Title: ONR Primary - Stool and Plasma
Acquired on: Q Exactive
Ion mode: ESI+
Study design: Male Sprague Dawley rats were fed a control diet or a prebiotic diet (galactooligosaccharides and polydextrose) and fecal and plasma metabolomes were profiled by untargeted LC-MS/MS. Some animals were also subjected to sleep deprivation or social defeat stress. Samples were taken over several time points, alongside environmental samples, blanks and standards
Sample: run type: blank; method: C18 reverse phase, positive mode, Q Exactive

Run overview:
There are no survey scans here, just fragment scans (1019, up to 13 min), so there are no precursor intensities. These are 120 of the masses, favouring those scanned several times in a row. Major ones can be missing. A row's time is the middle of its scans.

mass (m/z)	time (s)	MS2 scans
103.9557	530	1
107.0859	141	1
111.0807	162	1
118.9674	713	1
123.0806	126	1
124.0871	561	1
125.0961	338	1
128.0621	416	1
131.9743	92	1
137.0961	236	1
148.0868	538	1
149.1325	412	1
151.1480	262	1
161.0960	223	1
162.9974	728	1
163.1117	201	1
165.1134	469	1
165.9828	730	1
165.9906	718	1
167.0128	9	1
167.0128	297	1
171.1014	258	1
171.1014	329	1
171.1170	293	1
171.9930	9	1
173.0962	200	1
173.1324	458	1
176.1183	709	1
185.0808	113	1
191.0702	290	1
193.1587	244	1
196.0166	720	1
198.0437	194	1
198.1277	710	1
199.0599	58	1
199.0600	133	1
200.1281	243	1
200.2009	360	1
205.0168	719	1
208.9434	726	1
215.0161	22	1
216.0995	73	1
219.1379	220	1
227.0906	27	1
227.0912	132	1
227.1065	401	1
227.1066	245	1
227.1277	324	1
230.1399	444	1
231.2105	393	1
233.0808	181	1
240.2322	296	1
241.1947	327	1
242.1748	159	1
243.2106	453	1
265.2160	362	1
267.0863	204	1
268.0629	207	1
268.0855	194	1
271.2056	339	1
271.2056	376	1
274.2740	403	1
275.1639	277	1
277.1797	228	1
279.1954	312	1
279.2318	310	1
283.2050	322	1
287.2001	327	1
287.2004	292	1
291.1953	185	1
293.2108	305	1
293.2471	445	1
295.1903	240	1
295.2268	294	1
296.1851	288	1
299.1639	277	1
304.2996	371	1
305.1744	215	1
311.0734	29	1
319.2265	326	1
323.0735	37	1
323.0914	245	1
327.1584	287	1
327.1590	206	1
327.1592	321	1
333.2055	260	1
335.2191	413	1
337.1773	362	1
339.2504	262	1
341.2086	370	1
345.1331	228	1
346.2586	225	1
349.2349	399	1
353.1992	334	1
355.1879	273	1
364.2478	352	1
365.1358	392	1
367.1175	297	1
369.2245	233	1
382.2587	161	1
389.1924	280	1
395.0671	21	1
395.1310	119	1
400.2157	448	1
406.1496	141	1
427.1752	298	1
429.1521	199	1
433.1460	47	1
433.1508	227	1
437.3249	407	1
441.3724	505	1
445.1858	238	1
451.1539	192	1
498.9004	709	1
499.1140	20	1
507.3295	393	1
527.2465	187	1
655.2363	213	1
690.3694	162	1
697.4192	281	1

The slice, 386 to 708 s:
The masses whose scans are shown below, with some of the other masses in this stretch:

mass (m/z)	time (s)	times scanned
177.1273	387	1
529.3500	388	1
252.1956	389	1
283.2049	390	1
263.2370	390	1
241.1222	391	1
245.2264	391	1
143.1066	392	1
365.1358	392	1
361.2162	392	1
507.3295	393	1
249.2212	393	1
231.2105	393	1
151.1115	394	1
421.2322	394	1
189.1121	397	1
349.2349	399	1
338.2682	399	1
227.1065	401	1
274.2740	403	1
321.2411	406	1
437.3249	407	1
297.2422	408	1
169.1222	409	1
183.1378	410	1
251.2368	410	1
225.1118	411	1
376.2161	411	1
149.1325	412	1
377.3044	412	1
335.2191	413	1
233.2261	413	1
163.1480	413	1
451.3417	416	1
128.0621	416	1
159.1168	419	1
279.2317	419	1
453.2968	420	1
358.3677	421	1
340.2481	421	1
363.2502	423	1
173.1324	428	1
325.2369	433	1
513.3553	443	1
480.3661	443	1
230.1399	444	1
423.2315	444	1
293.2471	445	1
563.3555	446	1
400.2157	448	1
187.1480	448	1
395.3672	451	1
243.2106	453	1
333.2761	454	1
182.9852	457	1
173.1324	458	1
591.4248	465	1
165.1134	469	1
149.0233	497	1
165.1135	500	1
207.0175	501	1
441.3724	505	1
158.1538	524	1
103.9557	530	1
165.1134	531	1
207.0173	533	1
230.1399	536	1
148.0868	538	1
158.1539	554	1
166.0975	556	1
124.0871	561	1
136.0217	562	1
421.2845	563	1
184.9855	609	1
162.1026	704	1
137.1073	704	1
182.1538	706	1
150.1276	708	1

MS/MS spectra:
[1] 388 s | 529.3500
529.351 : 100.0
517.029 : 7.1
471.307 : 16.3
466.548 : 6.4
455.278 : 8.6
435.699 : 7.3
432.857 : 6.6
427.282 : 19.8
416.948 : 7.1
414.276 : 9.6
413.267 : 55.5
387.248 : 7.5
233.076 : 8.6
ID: Best ion formula, uncertain: C30H50NaO6+.
Peak assignments: m/z 413.267 C24H38NaO4+; m/z 414.276 C24H39NaO4+•; m/z 427.282 C25H40NaO4+; m/z 455.278 C26H40NaO5+; m/z 471.307 C27H44NaO5+; m/z 529.351 C30H50NaO6+ (precursor)
Ranked candidates for C30H50O6 [M+Na]+: CCCCCC(=O)OC1CCC2(C)C(C1)CC(O)C1C2CC(O)C2(C)C(C(C)CCC(=O)O)CCC12, p=13%; not listed, p=87%

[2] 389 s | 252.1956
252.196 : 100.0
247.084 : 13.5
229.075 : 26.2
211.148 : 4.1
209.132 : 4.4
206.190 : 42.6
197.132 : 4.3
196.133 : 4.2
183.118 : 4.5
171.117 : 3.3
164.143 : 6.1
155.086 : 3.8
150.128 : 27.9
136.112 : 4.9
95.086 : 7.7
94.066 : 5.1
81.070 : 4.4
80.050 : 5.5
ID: Ion formula C15H26NO2+; adduct and structure open.
Peak assignments: m/z 80.050 C5H6N+; m/z 81.070 C6H9+; m/z 94.066 C6H8N+; m/z 95.086 C7H11+; m/z 136.112 C9H14N+; m/z 150.128 C10H16N+; m/z 164.143 C11H18N+; m/z 171.117 C13H15+; m/z 196.133 C11H18NO2+; m/z 206.190 C14H24N+; m/z 252.196 C15H26NO2+ (precursor)

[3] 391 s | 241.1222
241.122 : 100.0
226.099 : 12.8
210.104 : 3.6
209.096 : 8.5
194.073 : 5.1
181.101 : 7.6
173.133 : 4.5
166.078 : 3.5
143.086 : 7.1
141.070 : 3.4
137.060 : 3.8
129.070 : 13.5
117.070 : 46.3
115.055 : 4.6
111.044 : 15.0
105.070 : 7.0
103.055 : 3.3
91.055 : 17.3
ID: Ion formula C16H17O2+; adduct and structure open.
Peak assignments: m/z 91.055 C7H7+; m/z 103.055 C8H7+; m/z 105.070 C8H9+; m/z 111.044 C6H7O2+; m/z 115.055 C9H7+; m/z 117.070 C9H9+; m/z 129.070 C10H9+; m/z 137.060 C8H9O2+; m/z 141.070 C11H9+; m/z 143.086 C11H11+; m/z 181.101 C14H13+; m/z 194.073 C14H10O+•; m/z 209.096 C15H13O+; m/z 226.099 C15H14O2+•; m/z 241.122 C16H17O2+ (precursor)

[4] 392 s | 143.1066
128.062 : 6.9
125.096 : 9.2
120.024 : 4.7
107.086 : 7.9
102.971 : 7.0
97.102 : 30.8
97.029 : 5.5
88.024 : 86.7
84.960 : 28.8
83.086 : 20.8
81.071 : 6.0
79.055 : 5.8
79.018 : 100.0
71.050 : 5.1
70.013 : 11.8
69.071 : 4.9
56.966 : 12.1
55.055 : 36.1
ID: C8H15O2+; most likely C8H14O2 as [M+H]+. No structure assigned. Much of the strong signal is not assigned to this ion.

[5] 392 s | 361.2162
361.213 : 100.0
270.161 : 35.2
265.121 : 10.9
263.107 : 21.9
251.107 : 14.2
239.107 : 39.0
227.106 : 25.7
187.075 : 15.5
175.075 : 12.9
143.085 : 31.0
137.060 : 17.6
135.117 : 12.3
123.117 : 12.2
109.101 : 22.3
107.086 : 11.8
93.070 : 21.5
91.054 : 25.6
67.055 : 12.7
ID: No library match. Tentative formulas, best first: C25H29O2+, score 0.75. If C25H29O2+: peaks explained: 263.107 C18H15O2+, 251.107 C17H15O2+, 239.107 C16H15O2+, 227.106 C15H15O2+, 187.075 C12H11O2+, 175.075 C11H11O2+, 143.085 C11H11+, 137.060 C8H9O2+, 135.117 C10H15+, 123.117 C9H15+, 109.101 C8H13+, 107.086 C8H11+, 93.070 C7H9+, 91.054 C7H7+, 67.055 C5H7+.

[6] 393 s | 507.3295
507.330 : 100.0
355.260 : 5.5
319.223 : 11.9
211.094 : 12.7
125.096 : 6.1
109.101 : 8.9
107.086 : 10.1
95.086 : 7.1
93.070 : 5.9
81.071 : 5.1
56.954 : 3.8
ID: Best ion formula, uncertain: C27H48NaO7+. This ion alone may not settle the call.
Peak assignments: m/z 81.071 C6H9+; m/z 93.070 C7H9+; m/z 95.086 C7H11+; m/z 107.086 C8H11+; m/z 109.101 C8H13+; m/z 125.096 C8H13O+; m/z 211.094 C9H16NaO4+; m/z 507.330 C27H48NaO7+ (precursor)

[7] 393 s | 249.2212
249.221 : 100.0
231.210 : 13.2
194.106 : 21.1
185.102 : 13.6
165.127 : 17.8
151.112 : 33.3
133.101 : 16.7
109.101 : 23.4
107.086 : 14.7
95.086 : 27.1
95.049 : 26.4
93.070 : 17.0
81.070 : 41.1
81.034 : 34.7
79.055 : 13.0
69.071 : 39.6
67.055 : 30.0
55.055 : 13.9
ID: Ion formula C17H29O+; adduct and structure open.
Peak assignments: m/z 55.055 C4H7+; m/z 67.055 C5H7+; m/z 69.071 C5H9+; m/z 79.055 C6H7+; m/z 81.034 C5H5O+; m/z 81.070 C6H9+; m/z 93.070 C7H9+; m/z 95.049 C6H7O+; m/z 95.086 C7H11+; m/z 107.086 C8H11+; m/z 109.101 C8H13+; m/z 133.101 C10H13+; m/z 151.112 C10H15O+; m/z 165.127 C11H17O+; m/z 231.210 C17H27+; m/z 249.221 C17H29O+ (precursor)

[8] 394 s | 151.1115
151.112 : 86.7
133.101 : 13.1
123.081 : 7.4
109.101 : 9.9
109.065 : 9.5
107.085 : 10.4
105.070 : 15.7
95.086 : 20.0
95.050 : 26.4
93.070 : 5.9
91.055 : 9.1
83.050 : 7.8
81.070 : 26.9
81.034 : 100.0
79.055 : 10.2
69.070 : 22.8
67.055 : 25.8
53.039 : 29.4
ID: Ion formula C10H15O+; adduct and structure open.
Peak assignments: m/z 53.039 C4H5+; m/z 67.055 C5H7+; m/z 69.070 C5H9+; m/z 79.055 C6H7+; m/z 81.034 C5H5O+; m/z 81.070 C6H9+; m/z 83.050 C5H7O+; m/z 91.055 C7H7+; m/z 93.070 C7H9+; m/z 95.050 C6H7O+; m/z 95.086 C7H11+; m/z 105.070 C8H9+; m/z 107.085 C8H11+; m/z 109.065 C7H9O+; m/z 109.101 C8H13+; m/z 123.081 C8H11O+; m/z 133.101 C10H13+; m/z 151.112 C10H15O+ (precursor)

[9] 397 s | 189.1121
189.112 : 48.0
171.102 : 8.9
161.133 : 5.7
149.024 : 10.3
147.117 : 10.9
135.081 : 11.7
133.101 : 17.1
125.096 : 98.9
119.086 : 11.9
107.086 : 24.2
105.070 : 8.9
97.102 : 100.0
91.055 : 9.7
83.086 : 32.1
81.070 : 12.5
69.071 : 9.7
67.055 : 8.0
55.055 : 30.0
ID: Ion formula C9H17O4+; adduct and structure open.
Peak assignments: m/z 55.055 C4H7+; m/z 67.055 C5H7+; m/z 69.071 C5H9+; m/z 81.070 C6H9+; m/z 83.086 C6H11+; m/z 91.055 C7H7+; m/z 97.102 C7H13+; m/z 105.070 C8H9+; m/z 107.086 C8H11+; m/z 125.096 C8H13O+; m/z 135.081 C9H11O+; m/z 171.102 C9H15O3+; m/z 189.112 C9H17O4+ (precursor)

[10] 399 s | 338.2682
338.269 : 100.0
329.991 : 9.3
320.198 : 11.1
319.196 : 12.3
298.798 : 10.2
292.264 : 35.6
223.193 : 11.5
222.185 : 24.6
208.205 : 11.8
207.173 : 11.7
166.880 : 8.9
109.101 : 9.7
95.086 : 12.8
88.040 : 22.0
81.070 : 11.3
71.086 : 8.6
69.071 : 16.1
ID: Best ion formula, uncertain: C20H36NO3+.
Peak assignments: m/z 69.071 C5H9+; m/z 71.086 C5H11+; m/z 81.070 C6H9+; m/z 88.040 C3H6NO2+; m/z 95.086 C7H11+; m/z 109.101 C8H13+; m/z 222.185 C14H24NO+; m/z 292.264 C19H34NO+; m/z 338.269 C20H36NO3+ (precursor)

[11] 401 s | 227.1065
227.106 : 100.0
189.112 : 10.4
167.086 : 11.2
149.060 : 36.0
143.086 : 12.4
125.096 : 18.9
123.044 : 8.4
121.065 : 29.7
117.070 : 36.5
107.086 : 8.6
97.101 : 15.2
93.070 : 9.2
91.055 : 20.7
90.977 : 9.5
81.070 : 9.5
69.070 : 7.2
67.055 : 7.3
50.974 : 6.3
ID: Ion formula C15H15O2+; adduct and structure open.
Peak assignments: m/z 67.055 C5H7+; m/z 69.070 C5H9+; m/z 81.070 C6H9+; m/z 91.055 C7H7+; m/z 93.070 C7H9+; m/z 107.086 C8H11+; m/z 117.070 C9H9+; m/z 121.065 C8H9O+; m/z 123.044 C7H7O2+; m/z 143.086 C11H11+; m/z 149.060 C9H9O2+; m/z 167.086 C13H11+; m/z 227.106 C15H15O2+ (precursor)

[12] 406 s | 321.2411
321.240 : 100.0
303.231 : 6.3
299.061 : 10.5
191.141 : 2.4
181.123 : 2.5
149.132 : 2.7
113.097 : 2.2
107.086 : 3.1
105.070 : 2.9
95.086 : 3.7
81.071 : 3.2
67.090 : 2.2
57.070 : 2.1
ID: Best ion formula, uncertain: C18H34NaO3+. This spectrum alone may not be enough to confirm it.
Peak assignments: m/z 57.070 C4H9+; m/z 81.071 C6H9+; m/z 95.086 C7H11+; m/z 105.070 C8H9+; m/z 107.086 C8H11+; m/z 113.097 C7H13O+; m/z 181.123 C11H17O2+; m/z 191.141 C11H20NaO+; m/z 321.240 C18H34NaO3+ (precursor)
Ranked candidates for C18H34O3 [M+Na]+: FA 18:1+1O, CCCCCCCCC1OC1CCCCCCCC(=O)O, p=23%; not listed, p=77%

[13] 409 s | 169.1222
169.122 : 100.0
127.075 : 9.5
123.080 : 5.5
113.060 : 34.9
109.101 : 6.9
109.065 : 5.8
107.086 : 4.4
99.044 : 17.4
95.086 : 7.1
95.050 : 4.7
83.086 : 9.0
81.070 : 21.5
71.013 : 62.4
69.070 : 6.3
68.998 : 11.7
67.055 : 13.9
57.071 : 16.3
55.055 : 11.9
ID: C10H17O2+; most likely C10H16O2 as [M+H]+. No structure assigned.
Peak assignments: m/z 55.055 C4H7+; m/z 57.071 C4H9+; m/z 67.055 C5H7+; m/z 68.998 C3HO2+; m/z 69.070 C5H9+; m/z 71.013 C3H3O2+; m/z 81.070 C6H9+; m/z 83.086 C6H11+; m/z 95.050 C6H7O+; m/z 95.086 C7H11+; m/z 99.044 C5H7O2+; m/z 107.086 C8H11+; m/z 109.065 C7H9O+; m/z 109.101 C8H13+; m/z 113.060 C6H9O2+; m/z 123.080 C8H11O+; m/z 127.075 C7H11O2+; m/z 169.122 C10H17O2+ (precursor)

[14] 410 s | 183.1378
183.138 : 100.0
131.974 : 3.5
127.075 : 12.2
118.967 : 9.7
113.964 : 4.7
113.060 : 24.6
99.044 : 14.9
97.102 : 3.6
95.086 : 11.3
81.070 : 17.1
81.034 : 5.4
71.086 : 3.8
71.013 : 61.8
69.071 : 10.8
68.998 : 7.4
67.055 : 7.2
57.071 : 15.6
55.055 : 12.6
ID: C11H19O2+; most likely C11H18O2 as [M+H]+. No structure assigned.
Peak assignments: m/z 55.055 C4H7+; m/z 57.071 C4H9+; m/z 67.055 C5H7+; m/z 68.998 C3HO2+; m/z 69.071 C5H9+; m/z 71.013 C3H3O2+; m/z 71.086 C5H11+; m/z 81.034 C5H5O+; m/z 81.070 C6H9+; m/z 95.086 C7H11+; m/z 97.102 C7H13+; m/z 99.044 C5H7O2+; m/z 113.060 C6H9O2+; m/z 127.075 C7H11O2+; m/z 183.138 C11H19O2+ (precursor)
Ranked candidates for C11H18O2 [M+H]+: 2-hexyl-2,3-dihydropyran-4-one, CCCCCCC1CC(=O)C=CO1, p=18%; 4-hexyl-3-hydroxycyclopent-2-en-1-one, CCCCCCC1CC(=O)C=C1O, p=4%; 3-methyl-2-pentyl-2,3-dihydropyran-4-one, CCCCCC1OC=CC(=O)C1C, p=4%; 2-methyl-2-pentyl-3H-pyran-4-one, CCCCCC1(C)CC(=O)C=CO1, p=4%; not listed, p=70%

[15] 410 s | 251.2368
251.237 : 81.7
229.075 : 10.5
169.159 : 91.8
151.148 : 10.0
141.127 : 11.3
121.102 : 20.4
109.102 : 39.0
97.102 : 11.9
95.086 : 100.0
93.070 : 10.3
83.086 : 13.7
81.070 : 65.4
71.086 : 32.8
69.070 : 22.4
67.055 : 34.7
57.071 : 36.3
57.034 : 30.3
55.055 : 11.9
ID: Ion formula C17H31O+; adduct and structure open.
Peak assignments: m/z 55.055 C4H7+; m/z 57.034 C3H5O+; m/z 57.071 C4H9+; m/z 67.055 C5H7+; m/z 69.070 C5H9+; m/z 71.086 C5H11+; m/z 81.070 C6H9+; m/z 83.086 C6H11+; m/z 93.070 C7H9+; m/z 95.086 C7H11+; m/z 97.102 C7H13+; m/z 109.102 C8H13+; m/z 121.102 C9H13+; m/z 141.127 C9H17O+; m/z 151.148 C11H19+; m/z 169.159 C11H21O+; m/z 251.237 C17H31O+ (precursor)

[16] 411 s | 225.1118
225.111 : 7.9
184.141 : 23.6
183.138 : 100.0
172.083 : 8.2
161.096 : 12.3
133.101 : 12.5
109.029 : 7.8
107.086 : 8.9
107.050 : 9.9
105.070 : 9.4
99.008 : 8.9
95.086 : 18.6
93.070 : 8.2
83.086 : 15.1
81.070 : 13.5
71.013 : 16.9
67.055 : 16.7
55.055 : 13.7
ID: Best ion formula, uncertain: C12H17O4+. Much of the strong signal is not assigned to this ion.

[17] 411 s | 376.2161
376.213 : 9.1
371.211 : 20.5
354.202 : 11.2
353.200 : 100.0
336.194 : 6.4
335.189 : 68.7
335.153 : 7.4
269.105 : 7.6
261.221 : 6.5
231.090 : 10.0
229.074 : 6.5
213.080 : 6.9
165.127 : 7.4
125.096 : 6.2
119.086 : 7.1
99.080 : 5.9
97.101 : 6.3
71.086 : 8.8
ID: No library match. No formula scored well. Fragments with one fitting formula: 125.096 C8H13O+, 119.086 C9H11+, 99.080 C6H11O+, 97.101 C7H13+.

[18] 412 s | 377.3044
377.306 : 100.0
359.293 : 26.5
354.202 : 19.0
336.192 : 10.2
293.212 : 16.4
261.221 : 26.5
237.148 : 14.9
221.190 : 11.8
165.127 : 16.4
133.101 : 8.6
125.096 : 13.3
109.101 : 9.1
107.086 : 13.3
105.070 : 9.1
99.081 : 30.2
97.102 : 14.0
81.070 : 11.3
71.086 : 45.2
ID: Ion formula C24H41O3+; adduct and structure open.
Peak assignments: m/z 71.086 C5H11+; m/z 81.070 C6H9+; m/z 97.102 C7H13+; m/z 99.081 C6H11O+; m/z 105.070 C8H9+; m/z 107.086 C8H11+; m/z 109.101 C8H13+; m/z 125.096 C8H13O+; m/z 133.101 C10H13+; m/z 165.127 C11H17O+; m/z 221.190 C15H25O+; m/z 237.148 C14H21O3+; m/z 261.221 C18H29O+; m/z 293.212 C18H29O3+; m/z 377.306 C24H41O3+ (precursor)

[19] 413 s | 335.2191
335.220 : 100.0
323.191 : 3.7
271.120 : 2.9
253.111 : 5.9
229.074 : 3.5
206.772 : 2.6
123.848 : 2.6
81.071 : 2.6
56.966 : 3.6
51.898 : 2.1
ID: Best ion formula, uncertain: C18H32NaO4+. This ion alone may not settle the call.

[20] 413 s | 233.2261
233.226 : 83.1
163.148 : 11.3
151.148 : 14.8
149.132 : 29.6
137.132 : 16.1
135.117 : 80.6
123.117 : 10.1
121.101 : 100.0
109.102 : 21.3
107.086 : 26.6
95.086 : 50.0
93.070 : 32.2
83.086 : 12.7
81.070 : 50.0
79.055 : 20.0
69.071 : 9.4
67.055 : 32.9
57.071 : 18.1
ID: Ion formula C17H29+; adduct and structure open.
Peak assignments: m/z 57.071 C4H9+; m/z 67.055 C5H7+; m/z 69.071 C5H9+; m/z 79.055 C6H7+; m/z 81.070 C6H9+; m/z 83.086 C6H11+; m/z 93.070 C7H9+; m/z 95.086 C7H11+; m/z 107.086 C8H11+; m/z 109.102 C8H13+; m/z 121.101 C9H13+; m/z 123.117 C9H15+; m/z 135.117 C10H15+; m/z 137.132 C10H17+; m/z 149.132 C11H17+; m/z 151.148 C11H19+; m/z 163.148 C12H19+; m/z 233.226 C17H29+ (precursor)

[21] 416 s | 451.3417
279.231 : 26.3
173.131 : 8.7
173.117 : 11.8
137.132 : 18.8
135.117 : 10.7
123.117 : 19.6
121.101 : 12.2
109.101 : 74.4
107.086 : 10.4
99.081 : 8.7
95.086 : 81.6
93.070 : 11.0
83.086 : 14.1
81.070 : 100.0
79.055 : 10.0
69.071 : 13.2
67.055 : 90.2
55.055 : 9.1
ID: Ion formula C27H47O5+; adduct and structure open.
Peak assignments: m/z 55.055 C4H7+; m/z 67.055 C5H7+; m/z 69.071 C5H9+; m/z 79.055 C6H7+; m/z 81.070 C6H9+; m/z 83.086 C6H11+; m/z 93.070 C7H9+; m/z 95.086 C7H11+; m/z 99.081 C6H11O+; m/z 107.086 C8H11+; m/z 109.101 C8H13+; m/z 121.101 C9H13+; m/z 123.117 C9H15+; m/z 135.117 C10H15+; m/z 137.132 C10H17+; m/z 173.117 C9H17O3+

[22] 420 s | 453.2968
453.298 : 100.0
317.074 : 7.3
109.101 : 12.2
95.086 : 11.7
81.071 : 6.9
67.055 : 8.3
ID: Best ion formula, uncertain: C27H42NaO4+. This ion alone may not settle the call.
Peak assignments: m/z 67.055 C5H7+; m/z 81.071 C6H9+; m/z 95.086 C7H11+; m/z 109.101 C8H13+; m/z 453.298 C27H42NaO4+ (precursor)

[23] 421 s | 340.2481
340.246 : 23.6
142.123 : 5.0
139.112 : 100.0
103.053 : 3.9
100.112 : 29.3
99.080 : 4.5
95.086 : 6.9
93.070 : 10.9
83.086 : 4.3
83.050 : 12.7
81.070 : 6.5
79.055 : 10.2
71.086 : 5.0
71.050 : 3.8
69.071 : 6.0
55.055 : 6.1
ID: Ion formula C19H34NO4+; adduct and structure open.
Peak assignments: m/z 55.055 C4H7+; m/z 69.071 C5H9+; m/z 71.086 C5H11+; m/z 79.055 C6H7+; m/z 81.070 C6H9+; m/z 83.050 C5H7O+; m/z 83.086 C6H11+; m/z 93.070 C7H9+; m/z 95.086 C7H11+; m/z 99.080 C6H11O+; m/z 100.112 C6H14N+; m/z 139.112 C9H15O+; m/z 142.123 C8H16NO+; m/z 340.246 C19H34NO4+ (precursor)

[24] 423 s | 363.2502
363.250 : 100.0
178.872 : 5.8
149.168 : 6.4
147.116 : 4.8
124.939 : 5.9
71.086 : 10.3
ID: Best ion formula, uncertain: C20H36NaO4+.

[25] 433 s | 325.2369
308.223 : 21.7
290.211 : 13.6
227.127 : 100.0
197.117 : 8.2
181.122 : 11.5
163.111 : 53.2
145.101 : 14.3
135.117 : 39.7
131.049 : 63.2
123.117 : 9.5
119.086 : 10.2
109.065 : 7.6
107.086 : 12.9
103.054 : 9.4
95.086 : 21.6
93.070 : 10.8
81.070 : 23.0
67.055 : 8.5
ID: Best ion formula, uncertain: C19H33O4+.
Peak assignments: m/z 67.055 C5H7+; m/z 81.070 C6H9+; m/z 93.070 C7H9+; m/z 95.086 C7H11+; m/z 103.054 C8H7+; m/z 107.086 C8H11+; m/z 109.065 C7H9O+; m/z 119.086 C9H11+; m/z 123.117 C9H15+; m/z 131.049 C9H7O+; m/z 135.117 C10H15+; m/z 145.101 C11H13+; m/z 163.111 C11H15O+; m/z 181.122 C11H17O2+; m/z 197.117 C11H17O3+; m/z 227.127 C12H19O4+

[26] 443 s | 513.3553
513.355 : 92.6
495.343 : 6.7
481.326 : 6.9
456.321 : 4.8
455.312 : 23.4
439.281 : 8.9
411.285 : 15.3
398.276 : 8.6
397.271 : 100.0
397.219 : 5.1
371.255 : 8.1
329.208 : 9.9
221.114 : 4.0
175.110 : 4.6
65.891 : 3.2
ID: Best ion formula, uncertain: C30H50NaO5+.
Peak assignments: m/z 175.110 C10H16NaO+; m/z 397.271 C24H38NaO3+; m/z 513.355 C30H50NaO5+ (precursor)

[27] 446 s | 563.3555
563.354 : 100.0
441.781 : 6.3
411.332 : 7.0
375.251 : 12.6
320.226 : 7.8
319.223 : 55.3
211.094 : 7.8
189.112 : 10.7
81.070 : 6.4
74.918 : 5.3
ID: Best ion formula, uncertain: C30H52NaO8+. This scan alone may not settle the call.

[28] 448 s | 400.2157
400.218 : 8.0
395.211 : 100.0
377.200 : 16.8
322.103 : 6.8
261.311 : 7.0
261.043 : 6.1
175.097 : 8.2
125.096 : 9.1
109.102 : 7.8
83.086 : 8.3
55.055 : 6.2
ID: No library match. No formula scored well. Fragments with one fitting formula: 125.096 C8H13O+, 109.102 C8H13+, 83.086 C6H11+.

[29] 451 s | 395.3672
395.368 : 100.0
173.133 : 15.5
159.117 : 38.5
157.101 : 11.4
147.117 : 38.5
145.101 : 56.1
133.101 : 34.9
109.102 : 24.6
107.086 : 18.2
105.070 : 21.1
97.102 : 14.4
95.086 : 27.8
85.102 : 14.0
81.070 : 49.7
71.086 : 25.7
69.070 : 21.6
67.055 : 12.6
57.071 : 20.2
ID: C29H47+; most likely C29H50O2 as [M+H-2H2O]+. No structure assigned.
Peak assignments: m/z 57.071 C4H9+; m/z 67.055 C5H7+; m/z 69.070 C5H9+; m/z 71.086 C5H11+; m/z 81.070 C6H9+; m/z 85.102 C6H13+; m/z 95.086 C7H11+; m/z 97.102 C7H13+; m/z 105.070 C8H9+; m/z 107.086 C8H11+; m/z 109.102 C8H13+; m/z 133.101 C10H13+; m/z 145.101 C11H13+; m/z 147.117 C11H15+; m/z 157.101 C12H13+; m/z 159.117 C12H15+; m/z 173.133 C13H17+; m/z 395.368 C29H47+ (precursor)

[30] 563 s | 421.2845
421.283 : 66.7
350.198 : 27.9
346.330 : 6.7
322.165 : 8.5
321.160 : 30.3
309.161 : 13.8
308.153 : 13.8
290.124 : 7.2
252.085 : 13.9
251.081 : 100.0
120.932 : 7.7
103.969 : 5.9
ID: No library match. Tentative formulas, best first: C27H37N2O2+, score 0.42.

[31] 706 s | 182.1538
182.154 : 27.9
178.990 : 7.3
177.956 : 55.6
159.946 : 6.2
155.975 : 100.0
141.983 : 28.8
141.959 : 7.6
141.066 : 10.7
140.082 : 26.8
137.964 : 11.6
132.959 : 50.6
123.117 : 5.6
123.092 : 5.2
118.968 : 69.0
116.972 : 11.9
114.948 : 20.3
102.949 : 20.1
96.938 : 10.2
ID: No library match. No formula scored well. Fragments with one fitting formula: 123.117 C9H15+, 123.092 C7H11N2+.

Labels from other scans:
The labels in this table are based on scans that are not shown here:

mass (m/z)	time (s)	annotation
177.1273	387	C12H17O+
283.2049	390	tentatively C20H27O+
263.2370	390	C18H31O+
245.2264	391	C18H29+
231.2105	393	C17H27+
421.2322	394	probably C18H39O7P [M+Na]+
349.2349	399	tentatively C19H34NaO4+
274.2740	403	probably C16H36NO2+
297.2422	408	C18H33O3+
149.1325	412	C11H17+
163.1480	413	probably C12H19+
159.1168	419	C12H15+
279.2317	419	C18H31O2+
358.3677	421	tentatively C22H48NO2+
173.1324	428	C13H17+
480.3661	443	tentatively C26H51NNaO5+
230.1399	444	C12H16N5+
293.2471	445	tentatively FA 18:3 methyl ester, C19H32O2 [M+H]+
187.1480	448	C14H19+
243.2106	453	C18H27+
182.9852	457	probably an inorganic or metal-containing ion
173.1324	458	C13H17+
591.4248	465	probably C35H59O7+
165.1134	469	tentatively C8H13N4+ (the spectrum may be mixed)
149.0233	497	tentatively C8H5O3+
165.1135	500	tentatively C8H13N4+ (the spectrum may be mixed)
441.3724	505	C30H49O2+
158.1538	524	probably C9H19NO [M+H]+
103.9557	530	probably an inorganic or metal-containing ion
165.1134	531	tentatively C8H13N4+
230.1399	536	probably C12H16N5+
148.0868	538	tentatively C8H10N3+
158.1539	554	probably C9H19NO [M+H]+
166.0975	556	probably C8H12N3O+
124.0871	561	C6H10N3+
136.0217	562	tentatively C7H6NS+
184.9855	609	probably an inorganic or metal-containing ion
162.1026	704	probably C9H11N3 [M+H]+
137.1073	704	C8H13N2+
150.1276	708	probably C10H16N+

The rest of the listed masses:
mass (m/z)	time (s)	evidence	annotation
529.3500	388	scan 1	tentatively C30H50NaO6+
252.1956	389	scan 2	C15H26NO2+
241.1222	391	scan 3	C16H17O2+
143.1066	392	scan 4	probably C8H14O2 [M+H]+ (the spectrum may be mixed)
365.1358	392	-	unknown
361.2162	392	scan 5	unknown
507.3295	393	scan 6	tentatively C27H48NaO7+
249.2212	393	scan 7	C17H29O+
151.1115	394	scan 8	C10H15O+
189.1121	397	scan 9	C9H17O4+
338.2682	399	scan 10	tentatively C20H36NO3+
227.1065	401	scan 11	C15H15O2+
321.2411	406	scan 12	tentatively C18H34NaO3+
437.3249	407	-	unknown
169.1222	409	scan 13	probably C10H16O2 [M+H]+
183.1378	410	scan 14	probably C11H18O2 [M+H]+
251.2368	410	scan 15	C17H31O+
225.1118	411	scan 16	tentatively C12H17O4+ (the spectrum may be mixed)
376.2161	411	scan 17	unknown
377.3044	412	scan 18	C24H41O3+
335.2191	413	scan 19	tentatively C18H32NaO4+
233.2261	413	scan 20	C17H29+
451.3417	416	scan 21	C27H47O5+
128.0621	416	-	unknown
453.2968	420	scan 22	tentatively C27H42NaO4+
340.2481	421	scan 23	C19H34NO4+
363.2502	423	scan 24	tentatively C20H36NaO4+
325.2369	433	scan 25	tentatively C19H33O4+
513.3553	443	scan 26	tentatively C30H50NaO5+
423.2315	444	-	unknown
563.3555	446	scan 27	tentatively C30H52NaO8+
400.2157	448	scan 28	unknown
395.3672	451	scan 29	probably C29H50O2 [M+H-2H2O]+
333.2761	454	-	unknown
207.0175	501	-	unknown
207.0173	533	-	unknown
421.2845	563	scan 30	unknown
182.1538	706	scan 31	unknown